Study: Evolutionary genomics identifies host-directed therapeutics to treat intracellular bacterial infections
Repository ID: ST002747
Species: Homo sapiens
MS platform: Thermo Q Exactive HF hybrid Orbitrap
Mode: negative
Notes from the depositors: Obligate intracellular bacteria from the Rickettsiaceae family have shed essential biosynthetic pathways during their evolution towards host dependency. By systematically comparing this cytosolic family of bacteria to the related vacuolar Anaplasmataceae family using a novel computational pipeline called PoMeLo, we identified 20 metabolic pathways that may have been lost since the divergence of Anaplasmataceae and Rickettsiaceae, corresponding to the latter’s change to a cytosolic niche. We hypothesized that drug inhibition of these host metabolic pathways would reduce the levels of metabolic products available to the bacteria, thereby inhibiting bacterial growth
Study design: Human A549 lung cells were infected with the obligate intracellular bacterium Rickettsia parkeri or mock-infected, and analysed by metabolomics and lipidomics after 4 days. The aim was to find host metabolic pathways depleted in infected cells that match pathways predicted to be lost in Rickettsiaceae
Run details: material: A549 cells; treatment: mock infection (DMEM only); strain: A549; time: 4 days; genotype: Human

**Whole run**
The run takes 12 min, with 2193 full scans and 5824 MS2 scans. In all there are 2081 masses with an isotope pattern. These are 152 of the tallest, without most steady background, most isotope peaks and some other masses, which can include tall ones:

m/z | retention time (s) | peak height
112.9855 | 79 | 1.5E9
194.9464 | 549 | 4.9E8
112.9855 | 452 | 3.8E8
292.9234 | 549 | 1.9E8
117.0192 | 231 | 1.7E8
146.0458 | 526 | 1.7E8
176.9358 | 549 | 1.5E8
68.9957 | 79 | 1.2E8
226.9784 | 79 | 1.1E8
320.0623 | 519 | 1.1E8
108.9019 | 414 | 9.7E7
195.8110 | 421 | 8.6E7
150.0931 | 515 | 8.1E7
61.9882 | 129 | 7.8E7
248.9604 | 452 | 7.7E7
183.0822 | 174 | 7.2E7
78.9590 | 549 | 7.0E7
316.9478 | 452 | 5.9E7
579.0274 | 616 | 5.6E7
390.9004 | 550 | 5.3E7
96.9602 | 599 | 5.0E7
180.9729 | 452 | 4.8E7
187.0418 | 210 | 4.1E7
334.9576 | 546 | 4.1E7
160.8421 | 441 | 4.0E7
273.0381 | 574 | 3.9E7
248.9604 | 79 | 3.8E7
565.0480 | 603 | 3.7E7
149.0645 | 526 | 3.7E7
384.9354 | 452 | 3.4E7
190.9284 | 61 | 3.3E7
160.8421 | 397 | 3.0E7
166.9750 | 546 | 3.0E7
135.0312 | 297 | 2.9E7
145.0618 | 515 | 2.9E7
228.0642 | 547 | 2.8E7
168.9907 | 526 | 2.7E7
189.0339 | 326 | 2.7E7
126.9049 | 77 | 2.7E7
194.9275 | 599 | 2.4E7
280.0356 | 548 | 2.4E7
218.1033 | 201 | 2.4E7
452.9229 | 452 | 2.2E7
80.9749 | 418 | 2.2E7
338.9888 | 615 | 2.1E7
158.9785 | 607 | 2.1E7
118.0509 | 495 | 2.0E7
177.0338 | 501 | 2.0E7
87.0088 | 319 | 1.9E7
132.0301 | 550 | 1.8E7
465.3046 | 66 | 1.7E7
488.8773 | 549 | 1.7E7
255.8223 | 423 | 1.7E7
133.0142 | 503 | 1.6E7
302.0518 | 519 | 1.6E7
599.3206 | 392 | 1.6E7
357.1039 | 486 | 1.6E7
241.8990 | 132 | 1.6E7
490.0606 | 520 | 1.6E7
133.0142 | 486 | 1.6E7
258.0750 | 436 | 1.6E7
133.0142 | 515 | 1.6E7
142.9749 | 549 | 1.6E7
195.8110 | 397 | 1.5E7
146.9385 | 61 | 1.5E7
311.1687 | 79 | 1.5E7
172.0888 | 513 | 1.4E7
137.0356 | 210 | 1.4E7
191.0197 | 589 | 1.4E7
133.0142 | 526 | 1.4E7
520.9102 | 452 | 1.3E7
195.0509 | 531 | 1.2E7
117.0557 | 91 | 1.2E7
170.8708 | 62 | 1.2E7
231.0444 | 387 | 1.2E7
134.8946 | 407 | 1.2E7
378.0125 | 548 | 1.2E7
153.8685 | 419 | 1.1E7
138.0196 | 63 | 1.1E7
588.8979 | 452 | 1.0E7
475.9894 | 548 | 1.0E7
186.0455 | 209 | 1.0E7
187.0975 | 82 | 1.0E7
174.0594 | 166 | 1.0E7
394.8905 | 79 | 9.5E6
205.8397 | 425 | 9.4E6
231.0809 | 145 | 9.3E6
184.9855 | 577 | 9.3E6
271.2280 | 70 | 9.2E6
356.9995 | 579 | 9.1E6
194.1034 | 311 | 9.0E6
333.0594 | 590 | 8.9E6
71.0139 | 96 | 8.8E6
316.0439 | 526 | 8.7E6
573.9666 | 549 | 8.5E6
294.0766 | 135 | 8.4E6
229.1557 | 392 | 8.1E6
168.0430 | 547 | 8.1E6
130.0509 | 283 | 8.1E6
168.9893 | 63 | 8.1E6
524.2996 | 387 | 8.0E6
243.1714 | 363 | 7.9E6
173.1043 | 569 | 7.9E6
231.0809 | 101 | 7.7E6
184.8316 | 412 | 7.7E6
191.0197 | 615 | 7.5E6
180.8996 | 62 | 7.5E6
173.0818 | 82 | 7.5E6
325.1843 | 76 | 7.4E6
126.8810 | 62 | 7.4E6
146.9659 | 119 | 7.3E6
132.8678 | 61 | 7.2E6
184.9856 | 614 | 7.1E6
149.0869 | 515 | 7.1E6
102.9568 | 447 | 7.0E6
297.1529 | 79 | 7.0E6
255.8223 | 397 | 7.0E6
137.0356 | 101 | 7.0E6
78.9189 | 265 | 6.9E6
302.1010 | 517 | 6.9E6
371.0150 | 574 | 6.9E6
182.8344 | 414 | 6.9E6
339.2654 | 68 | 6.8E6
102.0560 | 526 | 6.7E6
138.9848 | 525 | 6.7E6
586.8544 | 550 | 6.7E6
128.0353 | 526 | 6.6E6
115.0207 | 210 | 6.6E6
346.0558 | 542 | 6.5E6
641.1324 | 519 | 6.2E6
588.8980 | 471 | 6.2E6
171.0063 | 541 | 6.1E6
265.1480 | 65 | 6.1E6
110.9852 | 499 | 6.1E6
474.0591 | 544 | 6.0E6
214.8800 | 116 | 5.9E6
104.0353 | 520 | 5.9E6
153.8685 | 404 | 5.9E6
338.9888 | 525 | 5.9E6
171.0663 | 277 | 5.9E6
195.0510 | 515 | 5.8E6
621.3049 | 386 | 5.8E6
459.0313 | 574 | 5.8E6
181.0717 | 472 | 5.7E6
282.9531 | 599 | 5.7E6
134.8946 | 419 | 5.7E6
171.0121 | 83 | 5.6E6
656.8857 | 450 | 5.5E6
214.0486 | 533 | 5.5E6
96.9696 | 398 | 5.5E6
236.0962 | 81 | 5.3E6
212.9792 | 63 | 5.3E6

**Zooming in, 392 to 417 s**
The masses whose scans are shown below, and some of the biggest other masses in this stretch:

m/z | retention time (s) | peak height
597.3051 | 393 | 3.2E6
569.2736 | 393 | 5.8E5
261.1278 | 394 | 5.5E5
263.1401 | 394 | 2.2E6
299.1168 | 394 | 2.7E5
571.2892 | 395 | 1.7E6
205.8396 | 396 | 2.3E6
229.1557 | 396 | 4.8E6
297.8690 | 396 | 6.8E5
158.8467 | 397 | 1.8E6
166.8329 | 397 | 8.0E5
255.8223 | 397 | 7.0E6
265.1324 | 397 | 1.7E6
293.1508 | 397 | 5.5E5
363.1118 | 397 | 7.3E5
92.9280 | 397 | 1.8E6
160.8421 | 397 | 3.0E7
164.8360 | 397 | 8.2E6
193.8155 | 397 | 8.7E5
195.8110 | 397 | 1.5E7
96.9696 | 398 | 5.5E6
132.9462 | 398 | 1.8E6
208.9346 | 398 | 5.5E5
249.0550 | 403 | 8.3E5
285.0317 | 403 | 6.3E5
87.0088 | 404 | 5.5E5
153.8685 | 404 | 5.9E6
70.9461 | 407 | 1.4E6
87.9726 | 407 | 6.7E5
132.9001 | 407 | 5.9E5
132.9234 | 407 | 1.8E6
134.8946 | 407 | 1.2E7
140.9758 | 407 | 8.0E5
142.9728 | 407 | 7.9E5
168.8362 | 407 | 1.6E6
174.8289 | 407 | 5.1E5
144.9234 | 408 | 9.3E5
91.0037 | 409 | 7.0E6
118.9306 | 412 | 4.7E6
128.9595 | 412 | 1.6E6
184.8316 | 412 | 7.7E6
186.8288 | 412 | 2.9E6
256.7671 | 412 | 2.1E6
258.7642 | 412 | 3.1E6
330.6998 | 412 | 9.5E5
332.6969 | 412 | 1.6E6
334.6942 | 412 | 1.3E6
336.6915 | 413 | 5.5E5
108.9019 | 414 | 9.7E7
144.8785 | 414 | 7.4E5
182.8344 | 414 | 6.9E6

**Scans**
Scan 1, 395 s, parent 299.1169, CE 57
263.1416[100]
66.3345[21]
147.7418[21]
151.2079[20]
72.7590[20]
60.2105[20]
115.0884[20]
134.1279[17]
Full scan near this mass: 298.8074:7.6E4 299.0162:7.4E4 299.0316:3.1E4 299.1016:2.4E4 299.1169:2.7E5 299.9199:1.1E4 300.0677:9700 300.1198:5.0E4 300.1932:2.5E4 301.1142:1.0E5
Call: The ion is C14H20ClN2O3-. Another ion of the same compound would help confirm this.

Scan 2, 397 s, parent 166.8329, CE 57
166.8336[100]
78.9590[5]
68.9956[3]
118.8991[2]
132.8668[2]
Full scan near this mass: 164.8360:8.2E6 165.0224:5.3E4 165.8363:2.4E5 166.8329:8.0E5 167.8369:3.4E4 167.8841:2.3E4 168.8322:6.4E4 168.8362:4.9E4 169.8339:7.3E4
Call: Likely inorganic or metal-containing ion.

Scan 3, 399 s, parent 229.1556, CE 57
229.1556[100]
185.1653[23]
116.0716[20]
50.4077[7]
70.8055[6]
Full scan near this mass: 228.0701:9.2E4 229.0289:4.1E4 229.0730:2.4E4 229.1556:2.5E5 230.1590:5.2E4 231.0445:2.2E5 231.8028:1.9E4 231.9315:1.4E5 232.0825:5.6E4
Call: C11H21N2O3-; most likely C11H22N2O3 as [M-H]-. No structure assigned. Class: Carboxylic acids and derivatives.
Structure candidates for C11H22N2O3 [M-H]-, most likely first:
- Leucylvaline, CC(C)CC(N)C(=O)NC(C(=O)O)C(C)C 0.27
- H-Ile-Val-OH, CCC(C)C(N)C(=O)NC(C(=O)O)C(C)C 0.12
- none of these 0.61
Annotated peaks:
- m/z 229.1556 C11H21N2O3- precursor
- m/z 185.1653 C10H21N2O- loss of CO2
- m/z 116.0716 C5H10NO2- loss of C6H11NO

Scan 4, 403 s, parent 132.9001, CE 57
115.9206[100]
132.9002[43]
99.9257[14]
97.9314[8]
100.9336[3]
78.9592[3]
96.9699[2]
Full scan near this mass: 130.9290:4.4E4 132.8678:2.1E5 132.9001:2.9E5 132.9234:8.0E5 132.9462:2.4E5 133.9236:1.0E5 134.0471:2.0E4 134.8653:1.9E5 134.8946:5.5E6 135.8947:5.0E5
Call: Likely inorganic or metal-containing ion. The spectrum may be mixed.

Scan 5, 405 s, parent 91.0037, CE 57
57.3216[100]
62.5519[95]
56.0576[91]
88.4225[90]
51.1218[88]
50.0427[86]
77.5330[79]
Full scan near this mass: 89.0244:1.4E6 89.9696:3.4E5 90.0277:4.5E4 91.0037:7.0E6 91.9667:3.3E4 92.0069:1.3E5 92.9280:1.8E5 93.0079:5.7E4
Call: Tentative composition C2H3O4-. This scan alone may not settle the call. Much of the strong signal is not assigned to this ion.

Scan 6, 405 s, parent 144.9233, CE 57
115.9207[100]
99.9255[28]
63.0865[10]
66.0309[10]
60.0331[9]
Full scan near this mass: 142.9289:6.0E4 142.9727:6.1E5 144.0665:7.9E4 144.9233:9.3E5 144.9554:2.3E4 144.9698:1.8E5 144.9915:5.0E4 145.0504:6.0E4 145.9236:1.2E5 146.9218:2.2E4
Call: Likely inorganic or metal-containing ion.

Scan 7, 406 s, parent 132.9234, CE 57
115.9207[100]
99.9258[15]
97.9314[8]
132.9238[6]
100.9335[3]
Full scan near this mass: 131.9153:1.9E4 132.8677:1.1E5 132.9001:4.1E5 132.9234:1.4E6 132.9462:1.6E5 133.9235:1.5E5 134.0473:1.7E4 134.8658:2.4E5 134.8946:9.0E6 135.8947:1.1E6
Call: Likely inorganic or metal-containing ion. This scan alone may not settle the call.

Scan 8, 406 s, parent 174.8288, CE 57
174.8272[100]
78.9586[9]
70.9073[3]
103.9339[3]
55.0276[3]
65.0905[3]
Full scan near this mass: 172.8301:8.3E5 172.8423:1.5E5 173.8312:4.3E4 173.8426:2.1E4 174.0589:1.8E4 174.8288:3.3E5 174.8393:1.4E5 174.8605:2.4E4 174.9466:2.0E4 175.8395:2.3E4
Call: Likely inorganic or metal-containing ion.

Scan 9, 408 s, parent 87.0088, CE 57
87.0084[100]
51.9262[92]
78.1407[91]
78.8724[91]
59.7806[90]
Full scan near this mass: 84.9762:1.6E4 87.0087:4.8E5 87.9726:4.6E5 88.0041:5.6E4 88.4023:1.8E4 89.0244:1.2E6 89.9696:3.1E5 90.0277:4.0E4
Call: Tentative composition C3H3O3-. This scan alone may not settle the call. Much of the strong signal is not assigned to this ion.

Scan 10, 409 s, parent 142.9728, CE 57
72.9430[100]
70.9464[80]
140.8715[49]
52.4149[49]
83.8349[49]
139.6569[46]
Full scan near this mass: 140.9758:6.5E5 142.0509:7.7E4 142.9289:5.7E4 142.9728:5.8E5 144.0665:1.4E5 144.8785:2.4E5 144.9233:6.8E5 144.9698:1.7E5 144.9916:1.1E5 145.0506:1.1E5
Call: Likely inorganic or metal-containing ion. This scan alone may not settle the call.

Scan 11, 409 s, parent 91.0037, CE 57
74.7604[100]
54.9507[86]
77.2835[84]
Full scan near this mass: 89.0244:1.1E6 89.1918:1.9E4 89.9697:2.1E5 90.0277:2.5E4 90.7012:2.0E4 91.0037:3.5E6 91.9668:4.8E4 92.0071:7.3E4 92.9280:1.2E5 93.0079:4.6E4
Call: Tentative composition C2H3O4-. This scan alone may not settle the call. Much of the strong signal is not assigned to this ion.

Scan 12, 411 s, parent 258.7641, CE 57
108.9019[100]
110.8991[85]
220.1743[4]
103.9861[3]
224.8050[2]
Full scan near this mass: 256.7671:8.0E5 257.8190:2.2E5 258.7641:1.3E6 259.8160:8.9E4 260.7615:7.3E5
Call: Likely inorganic or metal-containing ion. This scan alone may not settle the call.

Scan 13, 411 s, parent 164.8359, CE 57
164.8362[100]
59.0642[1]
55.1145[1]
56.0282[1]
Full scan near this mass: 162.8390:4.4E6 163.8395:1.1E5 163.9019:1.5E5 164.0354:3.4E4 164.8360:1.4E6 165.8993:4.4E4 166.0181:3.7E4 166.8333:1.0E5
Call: Likely inorganic or metal-containing ion. This scan alone may not settle the call.

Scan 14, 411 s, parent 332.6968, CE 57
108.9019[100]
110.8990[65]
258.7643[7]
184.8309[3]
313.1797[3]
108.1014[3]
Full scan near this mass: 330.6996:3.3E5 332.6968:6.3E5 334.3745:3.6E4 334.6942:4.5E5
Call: Likely inorganic or metal-containing ion.

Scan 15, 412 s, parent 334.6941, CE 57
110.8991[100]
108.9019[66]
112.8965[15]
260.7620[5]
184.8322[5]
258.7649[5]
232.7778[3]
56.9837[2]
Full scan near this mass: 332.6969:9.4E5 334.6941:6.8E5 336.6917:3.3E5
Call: Likely inorganic or metal-containing ion.

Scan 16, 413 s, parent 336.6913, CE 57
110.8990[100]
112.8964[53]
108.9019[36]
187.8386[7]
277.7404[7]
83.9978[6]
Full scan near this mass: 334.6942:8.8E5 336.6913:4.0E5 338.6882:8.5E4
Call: Likely inorganic or metal-containing ion.

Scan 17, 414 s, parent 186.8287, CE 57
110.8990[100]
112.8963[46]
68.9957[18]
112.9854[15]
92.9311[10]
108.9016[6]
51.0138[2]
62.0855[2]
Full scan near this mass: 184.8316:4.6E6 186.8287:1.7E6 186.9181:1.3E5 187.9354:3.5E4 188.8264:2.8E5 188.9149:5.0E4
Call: Likely inorganic or metal-containing ion.

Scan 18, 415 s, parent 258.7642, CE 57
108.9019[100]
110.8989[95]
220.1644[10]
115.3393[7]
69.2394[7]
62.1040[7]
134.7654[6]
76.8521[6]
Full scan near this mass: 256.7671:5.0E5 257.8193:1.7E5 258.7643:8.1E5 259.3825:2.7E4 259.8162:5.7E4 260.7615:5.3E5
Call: Likely inorganic or metal-containing ion. This scan alone may not settle the call.

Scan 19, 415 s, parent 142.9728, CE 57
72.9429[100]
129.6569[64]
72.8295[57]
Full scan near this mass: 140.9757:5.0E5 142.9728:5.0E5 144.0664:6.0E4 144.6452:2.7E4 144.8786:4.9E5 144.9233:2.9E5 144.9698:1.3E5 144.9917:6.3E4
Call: Likely inorganic or metal-containing ion. This scan alone may not settle the call.

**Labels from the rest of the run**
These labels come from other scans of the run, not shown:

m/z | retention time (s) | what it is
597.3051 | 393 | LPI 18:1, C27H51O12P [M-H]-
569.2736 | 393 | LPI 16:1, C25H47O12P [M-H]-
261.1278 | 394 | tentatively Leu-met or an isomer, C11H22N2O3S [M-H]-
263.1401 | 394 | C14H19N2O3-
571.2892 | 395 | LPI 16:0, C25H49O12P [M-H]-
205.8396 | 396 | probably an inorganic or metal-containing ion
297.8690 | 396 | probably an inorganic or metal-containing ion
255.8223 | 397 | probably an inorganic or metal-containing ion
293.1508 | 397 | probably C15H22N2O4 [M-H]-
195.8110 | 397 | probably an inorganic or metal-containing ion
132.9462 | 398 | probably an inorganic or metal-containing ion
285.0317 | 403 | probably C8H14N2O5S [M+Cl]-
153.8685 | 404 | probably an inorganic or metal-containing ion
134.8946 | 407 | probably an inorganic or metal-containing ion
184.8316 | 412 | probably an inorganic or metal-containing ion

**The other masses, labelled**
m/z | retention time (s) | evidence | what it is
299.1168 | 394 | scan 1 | probably C14H20ClN2O3-
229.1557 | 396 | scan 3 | probably C11H22N2O3 [M-H]-
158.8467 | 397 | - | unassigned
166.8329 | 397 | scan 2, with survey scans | probably an isotope peak of 164.8360
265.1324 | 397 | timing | probably [M+Cl]- of the molecule that gives 229.1557 (C11H22N2O3)
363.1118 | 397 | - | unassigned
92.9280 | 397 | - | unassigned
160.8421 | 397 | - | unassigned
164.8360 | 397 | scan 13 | probably an inorganic or metal-containing ion
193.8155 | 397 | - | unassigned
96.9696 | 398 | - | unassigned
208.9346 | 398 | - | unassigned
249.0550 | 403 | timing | probably [M-H]- of the molecule that gives 285.0317 (C8H14N2O5S)
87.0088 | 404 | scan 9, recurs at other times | tentatively C3H3O3- (the spectrum may be mixed) (perhaps background, or a peak's tail)
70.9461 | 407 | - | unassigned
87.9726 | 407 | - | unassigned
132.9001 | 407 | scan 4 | probably an inorganic or metal-containing ion
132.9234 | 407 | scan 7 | probably an inorganic or metal-containing ion
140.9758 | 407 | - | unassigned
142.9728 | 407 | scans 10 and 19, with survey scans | probably an isotope peak of 140.9758
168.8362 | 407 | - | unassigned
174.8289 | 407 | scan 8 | probably an inorganic or metal-containing ion
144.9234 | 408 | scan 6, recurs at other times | probably an inorganic or metal-containing ion (perhaps background, or a peak's tail)
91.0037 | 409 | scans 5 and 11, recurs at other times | tentatively C2H3O4- (the spectrum may be mixed) (perhaps background, or a peak's tail)
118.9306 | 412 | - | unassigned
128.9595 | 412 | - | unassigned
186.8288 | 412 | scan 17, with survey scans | probably an isotope peak of 184.8316
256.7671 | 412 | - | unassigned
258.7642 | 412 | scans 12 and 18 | probably an inorganic or metal-containing ion
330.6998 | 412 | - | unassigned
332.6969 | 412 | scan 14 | probably an inorganic or metal-containing ion
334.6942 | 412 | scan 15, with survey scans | probably an isotope peak of 332.6969
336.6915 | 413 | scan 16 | probably an inorganic or metal-containing ion
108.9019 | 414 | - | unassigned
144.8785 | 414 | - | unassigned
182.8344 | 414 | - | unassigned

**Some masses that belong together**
- At 396 s, 2 masses probably come from one molecule, C11H22N2O3: 229.1557 [M-H]- and 265.1324 [M+Cl]-.
- At 403 s, 2 masses probably come from one molecule, C8H14N2O5S: 285.0317 [M+Cl]- and 249.0550 [M-H]-.